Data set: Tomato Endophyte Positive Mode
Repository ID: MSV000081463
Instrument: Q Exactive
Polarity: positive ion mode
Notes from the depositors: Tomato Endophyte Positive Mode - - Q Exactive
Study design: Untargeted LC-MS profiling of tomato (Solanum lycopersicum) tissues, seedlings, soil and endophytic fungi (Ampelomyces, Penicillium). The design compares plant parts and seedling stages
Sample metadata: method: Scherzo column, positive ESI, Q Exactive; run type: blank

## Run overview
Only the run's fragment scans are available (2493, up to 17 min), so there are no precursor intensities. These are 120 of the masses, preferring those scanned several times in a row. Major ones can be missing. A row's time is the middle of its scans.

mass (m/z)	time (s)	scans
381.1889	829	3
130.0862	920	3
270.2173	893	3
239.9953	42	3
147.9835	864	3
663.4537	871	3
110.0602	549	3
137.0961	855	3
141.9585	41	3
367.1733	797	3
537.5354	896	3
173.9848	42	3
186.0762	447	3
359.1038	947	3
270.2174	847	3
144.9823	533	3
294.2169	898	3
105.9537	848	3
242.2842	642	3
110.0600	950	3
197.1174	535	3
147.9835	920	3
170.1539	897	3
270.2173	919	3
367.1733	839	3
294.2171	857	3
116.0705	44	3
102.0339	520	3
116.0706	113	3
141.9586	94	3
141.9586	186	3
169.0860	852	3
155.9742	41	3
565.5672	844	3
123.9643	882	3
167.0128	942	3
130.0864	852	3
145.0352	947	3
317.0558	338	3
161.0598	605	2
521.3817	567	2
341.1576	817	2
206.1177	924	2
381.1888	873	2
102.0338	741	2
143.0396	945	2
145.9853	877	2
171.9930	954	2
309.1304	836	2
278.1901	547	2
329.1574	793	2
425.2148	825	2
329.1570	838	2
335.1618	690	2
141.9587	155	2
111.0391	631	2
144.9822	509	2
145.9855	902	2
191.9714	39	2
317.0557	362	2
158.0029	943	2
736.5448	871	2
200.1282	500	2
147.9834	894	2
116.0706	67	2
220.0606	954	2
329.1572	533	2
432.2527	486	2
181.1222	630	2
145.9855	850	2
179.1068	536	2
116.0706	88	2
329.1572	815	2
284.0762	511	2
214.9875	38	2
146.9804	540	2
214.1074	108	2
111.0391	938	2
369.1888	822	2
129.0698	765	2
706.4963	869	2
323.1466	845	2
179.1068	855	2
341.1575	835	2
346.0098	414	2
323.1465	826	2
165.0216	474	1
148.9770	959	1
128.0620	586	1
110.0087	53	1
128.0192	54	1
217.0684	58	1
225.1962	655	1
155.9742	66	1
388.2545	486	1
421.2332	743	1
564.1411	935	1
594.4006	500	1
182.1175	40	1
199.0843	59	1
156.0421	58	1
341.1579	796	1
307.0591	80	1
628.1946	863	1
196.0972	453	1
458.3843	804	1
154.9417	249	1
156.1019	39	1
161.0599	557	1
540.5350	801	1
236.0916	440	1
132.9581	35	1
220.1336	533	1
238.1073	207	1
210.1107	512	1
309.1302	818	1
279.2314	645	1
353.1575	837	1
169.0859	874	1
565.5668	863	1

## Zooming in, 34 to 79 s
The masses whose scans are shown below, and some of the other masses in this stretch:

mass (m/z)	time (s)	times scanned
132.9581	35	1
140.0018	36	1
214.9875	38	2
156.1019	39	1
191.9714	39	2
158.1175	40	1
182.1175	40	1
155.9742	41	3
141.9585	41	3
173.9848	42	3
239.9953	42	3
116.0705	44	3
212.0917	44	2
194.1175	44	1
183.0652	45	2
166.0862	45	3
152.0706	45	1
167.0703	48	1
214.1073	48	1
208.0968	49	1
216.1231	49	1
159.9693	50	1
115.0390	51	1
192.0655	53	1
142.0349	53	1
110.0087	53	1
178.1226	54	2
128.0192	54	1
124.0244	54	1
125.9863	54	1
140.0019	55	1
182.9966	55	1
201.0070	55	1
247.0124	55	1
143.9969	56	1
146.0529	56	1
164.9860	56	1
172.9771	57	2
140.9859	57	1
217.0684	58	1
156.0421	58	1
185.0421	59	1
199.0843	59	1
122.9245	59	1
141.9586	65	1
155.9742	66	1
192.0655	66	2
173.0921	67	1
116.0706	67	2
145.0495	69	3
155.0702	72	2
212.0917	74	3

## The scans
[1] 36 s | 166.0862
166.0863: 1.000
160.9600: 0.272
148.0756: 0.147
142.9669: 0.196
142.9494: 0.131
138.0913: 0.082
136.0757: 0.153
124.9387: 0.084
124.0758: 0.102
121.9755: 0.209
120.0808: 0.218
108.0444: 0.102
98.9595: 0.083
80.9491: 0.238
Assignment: Ion C9H12NO2+, likely [M+H]+ of C9H11NO2; structure open.

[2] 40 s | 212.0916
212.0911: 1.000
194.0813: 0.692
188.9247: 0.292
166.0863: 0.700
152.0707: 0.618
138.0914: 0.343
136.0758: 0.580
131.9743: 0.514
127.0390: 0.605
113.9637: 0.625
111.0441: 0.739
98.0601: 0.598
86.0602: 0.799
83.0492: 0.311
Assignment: Ion formula C10H14NO4+; adduct and structure open.
Annotated peaks:
  83.0492 C5H7O+
  86.0602 C4H8NO+
  98.0601 C5H8NO+
  111.0441 C6H7O2+
  127.0390 C6H7O3+ (C4H7NO lost)
  136.0758 C8H10NO+ (C2H4O3 lost)
  138.0914 C8H12NO+ (C2H2O3 lost)
  152.0707 C8H10NO2+ (C2H4O2 lost)
  166.0863 C9H12NO2+ (CH2O2 lost)
  194.0813 C10H12NO3+ (H2O lost)
  212.0911 precursor

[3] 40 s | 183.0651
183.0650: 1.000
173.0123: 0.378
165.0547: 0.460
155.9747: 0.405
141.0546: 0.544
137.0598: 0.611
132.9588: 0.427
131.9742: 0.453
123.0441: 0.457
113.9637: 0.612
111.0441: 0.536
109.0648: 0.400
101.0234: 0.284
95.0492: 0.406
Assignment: Ion formula C9H11O4+; adduct and structure open.
Annotated peaks:
  95.0492 C6H7O+ (C3H4O3 lost)
  101.0234 C4H5O3+ (C5H6O lost)
  109.0648 C7H9O+ (C2H2O3 lost)
  111.0441 C6H7O2+ (C3H4O2 lost)
  123.0441 C7H7O2+ (C2H4O2 lost)
  137.0598 C8H9O2+ (CH2O2 lost)
  141.0546 C7H9O3+ (C2H2O lost)
  165.0547 C9H9O3+ (H2O lost)
  183.0650 precursor

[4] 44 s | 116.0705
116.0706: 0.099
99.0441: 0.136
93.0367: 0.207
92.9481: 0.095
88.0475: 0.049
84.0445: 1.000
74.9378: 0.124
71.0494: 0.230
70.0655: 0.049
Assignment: Ion C5H10NO2+, likely [M+H]+ of C5H9NO2; structure open.
Possible structures for C5H9NO2 [M+H]+ (probability):
  13% 2-methoxy-3,4-dihydro-2H-pyrrol-5-ol, COC1CCC(O)=N1
  87% none of these
Annotated peaks:
  70.0655 C4H8N+ (CH2O2 lost)
  71.0494 C4H7O+ (CH3NO lost)
  84.0445 C4H6NO+ (CH4O lost)
  99.0441 C5H7O2+ (NH3 lost)
  116.0706 precursor

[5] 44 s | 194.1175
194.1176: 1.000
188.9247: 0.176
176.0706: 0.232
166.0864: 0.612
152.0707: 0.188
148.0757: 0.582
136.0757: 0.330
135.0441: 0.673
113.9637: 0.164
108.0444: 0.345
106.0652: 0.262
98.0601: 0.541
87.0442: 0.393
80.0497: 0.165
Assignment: Ion C11H16NO2+, likely [M+H]+ of C11H15NO2; structure open.
Possible structures (probability):
  5% isoproterenol, CC(C)NCC(O)c1ccc(O)c(O)c1 as [M+H-H2O]+
  5% 2-phenyl-2-(propylamino)acetic acid, CCCNC(C(=O)O)c1ccccc1 as [M+H]+
  3% 2-phenyl-2-(propan-2-ylamino)acetic acid, CC(C)NC(C(=O)O)c1ccccc1 as [M+H]+
  87% none of these
Annotated peaks:
  80.0497 C5H6N+
  87.0442 C4H7O2+
  98.0601 C5H8NO+ (C6H8O lost)
  106.0652 C7H8N+ (C4H8O2 lost)
  108.0444 C6H6NO+ (C5H10O lost)
  135.0441 C8H7O2+ (C3H9N lost)
  136.0757 C8H10NO+ (C3H6O lost)
  148.0757 C9H10NO+ (C2H6O lost)
  152.0707 C8H10NO2+ (C3H6 lost)
  166.0864 C9H12NO2+ (C2H4 lost)
  194.1176 precursor

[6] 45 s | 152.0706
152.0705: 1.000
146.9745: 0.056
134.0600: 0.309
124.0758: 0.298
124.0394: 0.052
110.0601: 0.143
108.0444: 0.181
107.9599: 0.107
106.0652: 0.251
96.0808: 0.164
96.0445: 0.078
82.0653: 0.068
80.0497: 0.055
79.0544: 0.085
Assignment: Ion formula C8H10NO2+; adduct and structure open.
Annotated peaks:
  79.0544 C6H7+ (C2H3NO2 lost)
  80.0497 C5H6N+ (C3H4O2 lost)
  82.0653 C5H8N+ (C3H2O2 lost)
  96.0445 C5H6NO+ (C3H4O lost)
  96.0808 C6H10N+ (C2O2 lost)
  106.0652 C7H8N+ (CH2O2 lost)
  108.0444 C6H6NO+ (C2H4O lost)
  110.0601 C6H8NO+ (C2H2O lost)
  124.0394 C6H6NO2+ (C2H4 lost)
  124.0758 C7H10NO+ (CO lost)
  134.0600 C8H8NO+ (H2O lost)
  152.0705 precursor

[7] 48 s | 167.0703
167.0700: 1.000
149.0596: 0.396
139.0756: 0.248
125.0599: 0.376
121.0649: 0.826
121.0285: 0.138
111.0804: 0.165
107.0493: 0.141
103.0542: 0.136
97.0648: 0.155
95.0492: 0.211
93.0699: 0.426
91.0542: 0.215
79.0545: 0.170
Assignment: Ion C9H11O3+, likely [M+H]+ of C9H10O3; structure open.
Annotated peaks:
  79.0545 C6H7+ (C3H4O3 lost)
  91.0542 C7H7+ (C2H4O3 lost)
  93.0699 C7H9+ (C2H2O3 lost)
  95.0492 C6H7O+ (C3H4O2 lost)
  97.0648 C6H9O+ (C3H2O2 lost)
  103.0542 C8H7+ (CH2O2 + H2O lost)
  107.0493 C7H7O+ (C2H4O2 lost)
  111.0804 C7H11O+ (C2O2 lost)
  121.0285 C7H5O2+ (C2H6O lost)
  121.0649 C8H9O+ (CH2O2 lost)
  125.0599 C7H9O2+ (C2H2O lost)
  139.0756 C8H11O2+ (CO lost)
  149.0596 C9H9O2+ (H2O lost)
  167.0700 precursor

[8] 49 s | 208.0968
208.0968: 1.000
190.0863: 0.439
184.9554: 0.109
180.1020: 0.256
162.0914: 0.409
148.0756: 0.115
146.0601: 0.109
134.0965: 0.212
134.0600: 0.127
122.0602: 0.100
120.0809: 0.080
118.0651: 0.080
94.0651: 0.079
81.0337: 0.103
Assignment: Ion formula C11H14NO3+; adduct and structure open.
Annotated peaks:
  81.0337 C5H5O+
  94.0651 C6H8N+
  118.0651 C8H8N+ (C3H6O3 lost)
  120.0809 C8H10N+ (C3H4O3 lost)
  122.0602 C7H8NO+ (C4H6O2 lost)
  134.0600 C8H8NO+ (C3H6O2 lost)
  134.0965 C9H12N+ (C2H2O3 lost)
  146.0601 C9H8NO+ (C2H6O2 lost)
  148.0756 C9H10NO+ (C2H4O2 lost)
  162.0914 C10H12NO+ (CH2O2 lost)
  180.1020 C10H14NO2+ (CO lost)
  190.0863 C11H12NO2+ (H2O lost)
  208.0968 precursor

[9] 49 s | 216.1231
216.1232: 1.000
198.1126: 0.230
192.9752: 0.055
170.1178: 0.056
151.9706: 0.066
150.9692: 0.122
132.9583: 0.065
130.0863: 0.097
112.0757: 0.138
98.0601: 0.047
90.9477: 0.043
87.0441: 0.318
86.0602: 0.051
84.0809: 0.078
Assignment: Ion C10H18NO4+, likely [M+H]+ of C10H17NO4; structure open.
Annotated peaks:
  84.0809 C5H10N+
  86.0602 C4H8NO+
  87.0441 C4H7O2+
  98.0601 C5H8NO+
  112.0757 C6H10NO+
  130.0863 C6H12NO2+ (C4H6O2 lost)
  170.1178 C9H16NO2+ (CH2O2 lost)
  198.1126 C10H16NO3+ (H2O lost)
  216.1232 precursor

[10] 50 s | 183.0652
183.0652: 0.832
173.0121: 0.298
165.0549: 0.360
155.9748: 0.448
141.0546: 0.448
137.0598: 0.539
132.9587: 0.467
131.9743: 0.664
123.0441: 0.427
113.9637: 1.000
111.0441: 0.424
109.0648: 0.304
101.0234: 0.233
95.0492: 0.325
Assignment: Ion formula C9H11O4+; adduct and structure open.
Annotated peaks:
  95.0492 C6H7O+ (C3H4O3 lost)
  101.0234 C4H5O3+ (C5H6O lost)
  109.0648 C7H9O+ (C2H2O3 lost)
  111.0441 C6H7O2+ (C3H4O2 lost)
  123.0441 C7H7O2+ (C2H4O2 lost)
  137.0598 C8H9O2+ (CH2O2 lost)
  141.0546 C7H9O3+ (C2H2O lost)
  165.0549 C9H9O3+ (H2O lost)
  183.0652 precursor

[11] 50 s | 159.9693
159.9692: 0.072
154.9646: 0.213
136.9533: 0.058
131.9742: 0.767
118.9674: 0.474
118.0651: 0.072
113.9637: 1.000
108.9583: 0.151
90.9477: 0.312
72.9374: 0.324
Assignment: Likely inorganic or metal-containing ion.

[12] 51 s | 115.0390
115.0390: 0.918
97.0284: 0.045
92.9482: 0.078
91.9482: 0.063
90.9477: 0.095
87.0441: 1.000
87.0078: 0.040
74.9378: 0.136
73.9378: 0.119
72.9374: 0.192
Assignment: Ion C5H7O3+, likely [M+H]+ of C5H6O3; structure open. This scan alone may not settle the call.
Possible structures for C5H6O3 [M+H]+ (probability):
  8% 4-hydroxy-2,3-dihydropyran-6-one, O=C1C=C(O)CCO1
  4% 2,3-dihydro-1,4-dioxepin-5-one, O=C1C=COCCO1
  4% CC1=C(O)C(=O)CO1
  84% none of these
Annotated peaks:
  87.0078 C3H3O3+ (C2H4 lost)
  87.0441 C4H7O2+ (CO lost)
  97.0284 C5H5O2+ (H2O lost)
  115.0390 precursor

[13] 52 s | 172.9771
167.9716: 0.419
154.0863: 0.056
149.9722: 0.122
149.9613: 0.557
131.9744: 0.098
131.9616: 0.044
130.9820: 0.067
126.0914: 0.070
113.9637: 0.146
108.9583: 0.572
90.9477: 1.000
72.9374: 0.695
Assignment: Likely inorganic or metal-containing ion.

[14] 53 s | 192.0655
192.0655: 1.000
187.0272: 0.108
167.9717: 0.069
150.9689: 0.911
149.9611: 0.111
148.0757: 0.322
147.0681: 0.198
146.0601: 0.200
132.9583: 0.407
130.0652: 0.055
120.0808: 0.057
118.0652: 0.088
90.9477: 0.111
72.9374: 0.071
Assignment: Ion C10H10NO3+, likely [M+H]+ of C10H9NO3; structure open.

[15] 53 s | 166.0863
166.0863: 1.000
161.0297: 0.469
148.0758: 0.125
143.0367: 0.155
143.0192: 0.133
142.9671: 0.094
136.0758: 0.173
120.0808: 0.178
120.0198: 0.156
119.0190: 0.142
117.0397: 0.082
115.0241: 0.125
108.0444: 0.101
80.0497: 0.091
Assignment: Best ion formula, uncertain: C9H12NO2+.

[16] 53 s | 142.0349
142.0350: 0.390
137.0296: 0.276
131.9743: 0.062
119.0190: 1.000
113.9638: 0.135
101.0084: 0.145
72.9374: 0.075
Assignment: Reads as magnesium adduct ion (MgC4H8NO3+).

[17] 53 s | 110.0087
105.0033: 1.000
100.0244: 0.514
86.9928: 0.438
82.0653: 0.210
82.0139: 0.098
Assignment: Reads as magnesium adduct ion (MgC3H4NO2+).

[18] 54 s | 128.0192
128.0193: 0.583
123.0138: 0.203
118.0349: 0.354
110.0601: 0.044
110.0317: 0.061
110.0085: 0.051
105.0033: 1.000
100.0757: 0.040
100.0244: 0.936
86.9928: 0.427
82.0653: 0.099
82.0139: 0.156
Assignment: Reads as magnesium adduct ion (MgC3H6NO3+).

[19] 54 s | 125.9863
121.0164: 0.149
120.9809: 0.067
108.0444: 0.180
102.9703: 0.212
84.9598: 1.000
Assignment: Reads as calcium adduct ion (CaC3H4NO2+).

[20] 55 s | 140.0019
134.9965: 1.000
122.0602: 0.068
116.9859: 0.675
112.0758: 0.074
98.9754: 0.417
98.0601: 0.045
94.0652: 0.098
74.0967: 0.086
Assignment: No annotation.

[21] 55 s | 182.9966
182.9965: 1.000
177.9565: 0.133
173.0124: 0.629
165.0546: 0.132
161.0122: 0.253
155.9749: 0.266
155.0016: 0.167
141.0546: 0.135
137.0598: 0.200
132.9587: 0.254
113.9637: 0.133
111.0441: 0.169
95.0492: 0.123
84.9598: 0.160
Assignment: Reads as calcium adduct ion (CaC6H7O4+). This scan alone may not settle the call.

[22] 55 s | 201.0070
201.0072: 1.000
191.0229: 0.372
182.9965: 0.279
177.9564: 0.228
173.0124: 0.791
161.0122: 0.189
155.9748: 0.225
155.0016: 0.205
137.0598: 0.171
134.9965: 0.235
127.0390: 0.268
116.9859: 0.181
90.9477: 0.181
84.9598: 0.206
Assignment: Likely metal adduct ion.

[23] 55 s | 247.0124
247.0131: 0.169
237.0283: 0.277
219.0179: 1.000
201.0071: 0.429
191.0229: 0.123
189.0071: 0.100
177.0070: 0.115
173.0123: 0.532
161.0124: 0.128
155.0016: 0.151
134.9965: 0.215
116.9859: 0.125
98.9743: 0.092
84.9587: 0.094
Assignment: Likely metal adduct ion.

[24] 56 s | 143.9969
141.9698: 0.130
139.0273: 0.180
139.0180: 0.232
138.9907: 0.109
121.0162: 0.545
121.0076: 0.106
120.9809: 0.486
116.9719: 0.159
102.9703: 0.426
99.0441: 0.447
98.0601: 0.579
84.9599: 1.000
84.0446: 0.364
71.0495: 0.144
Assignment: Reads as calcium adduct ion (CaC4H5N2Na+). This scan alone may not settle the call.

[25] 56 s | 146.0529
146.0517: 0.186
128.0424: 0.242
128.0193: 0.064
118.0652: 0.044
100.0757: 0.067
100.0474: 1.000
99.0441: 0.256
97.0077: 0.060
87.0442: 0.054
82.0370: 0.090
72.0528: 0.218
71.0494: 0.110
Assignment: Ion formula C6H9O4+; adduct and structure open. The selected precursor is its M+1 isotope peak.

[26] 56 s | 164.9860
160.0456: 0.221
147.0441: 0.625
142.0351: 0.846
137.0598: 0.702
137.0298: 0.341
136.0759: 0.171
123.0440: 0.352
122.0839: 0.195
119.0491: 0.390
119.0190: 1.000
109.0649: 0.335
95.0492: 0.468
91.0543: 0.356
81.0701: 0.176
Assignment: No confident match or formula.

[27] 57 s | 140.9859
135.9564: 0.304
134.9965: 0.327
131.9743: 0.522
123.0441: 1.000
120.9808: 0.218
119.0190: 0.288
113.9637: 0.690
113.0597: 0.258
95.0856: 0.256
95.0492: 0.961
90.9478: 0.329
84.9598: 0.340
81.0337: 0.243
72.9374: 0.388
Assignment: Likely inorganic or metal-containing ion.

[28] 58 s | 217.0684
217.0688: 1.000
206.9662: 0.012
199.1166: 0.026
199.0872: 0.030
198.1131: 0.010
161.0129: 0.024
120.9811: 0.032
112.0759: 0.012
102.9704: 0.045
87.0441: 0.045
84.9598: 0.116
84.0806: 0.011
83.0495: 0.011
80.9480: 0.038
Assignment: Likely inorganic or metal-containing ion. This scan alone may not settle the call.

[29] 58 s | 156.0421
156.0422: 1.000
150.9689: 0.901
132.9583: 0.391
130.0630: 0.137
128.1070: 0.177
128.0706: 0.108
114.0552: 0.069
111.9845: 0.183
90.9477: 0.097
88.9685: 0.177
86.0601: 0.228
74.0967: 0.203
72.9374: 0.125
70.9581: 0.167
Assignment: Unassigned.

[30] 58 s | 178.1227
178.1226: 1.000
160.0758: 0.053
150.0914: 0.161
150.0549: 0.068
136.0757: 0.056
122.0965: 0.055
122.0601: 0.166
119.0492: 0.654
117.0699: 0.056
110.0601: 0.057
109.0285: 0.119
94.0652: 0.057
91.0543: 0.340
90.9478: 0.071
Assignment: Ion formula C11H16NO+; adduct and structure open.
Annotated peaks:
  91.0543 C7H7+ (C4H9NO lost)
  94.0652 C6H8N+ (C5H8O lost)
  110.0601 C6H8NO+ (C5H8 lost)
  117.0699 C9H9+ (C2H7NO lost)
  119.0492 C8H7O+ (C3H9N lost)
  122.0601 C7H8NO+ (C4H8 lost)
  122.0965 C8H12N+ (C3H4O lost)
  136.0757 C8H10NO+ (C3H6 lost)
  150.0914 C9H12NO+ (C2H4 lost)
  178.1226 precursor

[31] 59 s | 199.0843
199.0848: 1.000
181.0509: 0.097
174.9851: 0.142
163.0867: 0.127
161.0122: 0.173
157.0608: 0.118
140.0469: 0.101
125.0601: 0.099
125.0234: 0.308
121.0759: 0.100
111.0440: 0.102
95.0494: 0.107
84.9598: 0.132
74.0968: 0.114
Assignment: Fragments with one fitting formula: 157.0608 C6H9N2O3+, 125.0601 C7H9O2+, 125.0234 C6H5O3+, 121.0759 C7H9N2+, 95.0494 C6H7O+, 74.0968 C4H12N+.

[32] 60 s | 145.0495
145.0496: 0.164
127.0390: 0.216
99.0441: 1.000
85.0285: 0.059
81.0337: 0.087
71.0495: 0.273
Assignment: Ion formula C6H9O4+; adduct and structure open.
Annotated peaks:
  71.0495 C4H7O+ (C2H2O3 lost)
  81.0337 C5H5O+ (CH2O2 + H2O lost)
  85.0285 C4H5O2+ (C2H4O2 lost)
  99.0441 C5H7O2+ (CH2O2 lost)
  127.0390 C6H7O3+ (H2O lost)
  145.0496 precursor

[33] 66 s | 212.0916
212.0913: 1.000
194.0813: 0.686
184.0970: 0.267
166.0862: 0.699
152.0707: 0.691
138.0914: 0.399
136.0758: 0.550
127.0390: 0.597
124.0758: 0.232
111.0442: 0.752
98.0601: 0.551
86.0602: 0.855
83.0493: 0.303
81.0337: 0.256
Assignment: Ion formula C10H14NO4+; adduct and structure open.
Annotated peaks:
  81.0337 C5H5O+
  83.0493 C5H7O+
  86.0602 C4H8NO+
  98.0601 C5H8NO+
  111.0442 C6H7O2+
  124.0758 C7H10NO+ (C3H4O3 lost)
  127.0390 C6H7O3+ (C4H7NO lost)
  136.0758 C8H10NO+ (C2H4O3 lost)
  138.0914 C8H12NO+ (C2H2O3 lost)
  152.0707 C8H10NO2+ (C2H4O2 lost)
  166.0862 C9H12NO2+ (CH2O2 lost)
  184.0970 C9H14NO3+ (CO lost)
  194.0813 C10H12NO3+ (H2O lost)
  212.0913 precursor

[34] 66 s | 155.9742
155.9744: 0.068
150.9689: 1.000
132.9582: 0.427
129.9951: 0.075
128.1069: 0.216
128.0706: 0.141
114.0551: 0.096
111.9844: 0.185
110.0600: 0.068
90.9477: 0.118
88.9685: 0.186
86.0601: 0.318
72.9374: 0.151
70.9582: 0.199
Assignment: Precursor loses CO2 to 111.9844.

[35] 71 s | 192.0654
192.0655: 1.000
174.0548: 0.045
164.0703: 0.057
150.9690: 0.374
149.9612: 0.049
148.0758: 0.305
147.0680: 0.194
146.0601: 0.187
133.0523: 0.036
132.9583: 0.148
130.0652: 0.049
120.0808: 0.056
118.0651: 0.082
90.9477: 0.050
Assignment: Ion C10H10NO3+, likely [M+H]+ of C10H9NO3; structure open.
Annotated peaks:
  118.0651 C8H8N+ (C2H2O3 lost)
  120.0808 C8H10N+ (C2O3 lost)
  130.0652 C9H8N+ (CH2O3 lost)
  146.0601 C9H8NO+ (CH2O2 lost)
  147.0680 C9H9NO+•
  148.0758 C9H10NO+ (CO2 lost)
  164.0703 C9H10NO2+ (CO lost)
  174.0548 C10H8NO2+ (H2O lost)
  192.0655 precursor

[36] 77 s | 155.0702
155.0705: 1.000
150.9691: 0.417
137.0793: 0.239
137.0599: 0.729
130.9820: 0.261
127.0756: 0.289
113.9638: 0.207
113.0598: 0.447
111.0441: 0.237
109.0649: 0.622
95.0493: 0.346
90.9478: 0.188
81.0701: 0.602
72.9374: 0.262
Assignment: Ion C8H11O3+, likely [M+H]+ of C8H10O3; structure open.
Annotated peaks:
  81.0701 C6H9+ (C2H2O3 lost)
  95.0493 C6H7O+ (C2H4O2 lost)
  109.0649 C7H9O+ (CH2O2 lost)
  111.0441 C6H7O2+ (C2H4O lost)
  113.0598 C6H9O2+ (C2H2O lost)
  127.0756 C7H11O2+ (CO lost)
  137.0599 C8H9O2+ (H2O lost)
  155.0705 precursor

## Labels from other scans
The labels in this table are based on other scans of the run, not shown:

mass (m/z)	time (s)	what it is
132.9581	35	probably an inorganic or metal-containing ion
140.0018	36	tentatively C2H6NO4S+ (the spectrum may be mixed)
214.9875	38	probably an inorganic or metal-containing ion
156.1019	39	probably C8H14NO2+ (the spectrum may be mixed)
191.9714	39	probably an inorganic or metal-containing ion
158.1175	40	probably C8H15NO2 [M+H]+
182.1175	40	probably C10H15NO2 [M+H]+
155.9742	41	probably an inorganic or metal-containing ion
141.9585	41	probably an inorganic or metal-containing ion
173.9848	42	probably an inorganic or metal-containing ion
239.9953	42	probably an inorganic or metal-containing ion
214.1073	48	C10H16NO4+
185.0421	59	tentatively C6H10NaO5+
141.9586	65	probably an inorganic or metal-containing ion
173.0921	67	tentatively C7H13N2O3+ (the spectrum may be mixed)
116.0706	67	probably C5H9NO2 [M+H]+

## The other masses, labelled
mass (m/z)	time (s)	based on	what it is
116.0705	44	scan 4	probably C5H9NO2 [M+H]+
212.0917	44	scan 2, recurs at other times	C10H14NO4+ (perhaps background, or a peak's tail)
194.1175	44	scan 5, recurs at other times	probably C11H15NO2 [M+H]+ (perhaps background, or a peak's tail)
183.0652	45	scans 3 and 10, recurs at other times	C9H11O4+ (perhaps background, or a peak's tail)
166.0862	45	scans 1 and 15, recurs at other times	probably C9H11NO2 [M+H]+ (perhaps background, or a peak's tail)
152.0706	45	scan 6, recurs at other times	C8H10NO2+ (perhaps background, or a peak's tail)
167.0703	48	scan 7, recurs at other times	probably C9H10O3 [M+H]+ (perhaps background, or a peak's tail)
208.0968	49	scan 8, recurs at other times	C11H14NO3+ (perhaps background, or a peak's tail)
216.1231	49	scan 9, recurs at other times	probably C10H17NO4 [M+H]+ (perhaps background, or a peak's tail)
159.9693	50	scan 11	probably an inorganic or metal-containing ion
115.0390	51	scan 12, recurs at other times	probably C5H6O3 [M+H]+ (perhaps background, or a peak's tail)
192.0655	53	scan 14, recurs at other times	probably C10H9NO3 [M+H]+ (perhaps background, or a peak's tail)
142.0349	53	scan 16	probably a magnesium adduct ion
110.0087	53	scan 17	probably a magnesium adduct ion
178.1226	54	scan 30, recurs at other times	C11H16NO+ (perhaps background, or a peak's tail)
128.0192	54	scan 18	probably a magnesium adduct ion
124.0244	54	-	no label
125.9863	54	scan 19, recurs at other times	probably a calcium adduct ion (perhaps background, or a peak's tail)
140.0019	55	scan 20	no label
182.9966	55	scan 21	probably a calcium adduct ion
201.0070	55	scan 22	probably a metal adduct ion
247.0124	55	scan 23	probably a metal adduct ion
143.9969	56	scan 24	probably a calcium adduct ion
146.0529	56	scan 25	perhaps an isotope peak of C6H9O4+
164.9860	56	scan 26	no label
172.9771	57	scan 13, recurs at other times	probably an inorganic or metal-containing ion (perhaps background, or a peak's tail)
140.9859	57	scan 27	probably an inorganic or metal-containing ion
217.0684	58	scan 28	probably an inorganic or metal-containing ion
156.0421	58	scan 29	no label
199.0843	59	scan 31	no label
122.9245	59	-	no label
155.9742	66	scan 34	no label
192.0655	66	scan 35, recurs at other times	probably C10H9NO3 [M+H]+ (perhaps background, or a peak's tail)
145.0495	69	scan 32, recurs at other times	C6H9O4+ (perhaps background, or a peak's tail)
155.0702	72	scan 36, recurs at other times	probably C8H10O3 [M+H]+ (perhaps background, or a peak's tail)
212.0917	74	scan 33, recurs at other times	C10H14NO4+ (perhaps background, or a peak's tail)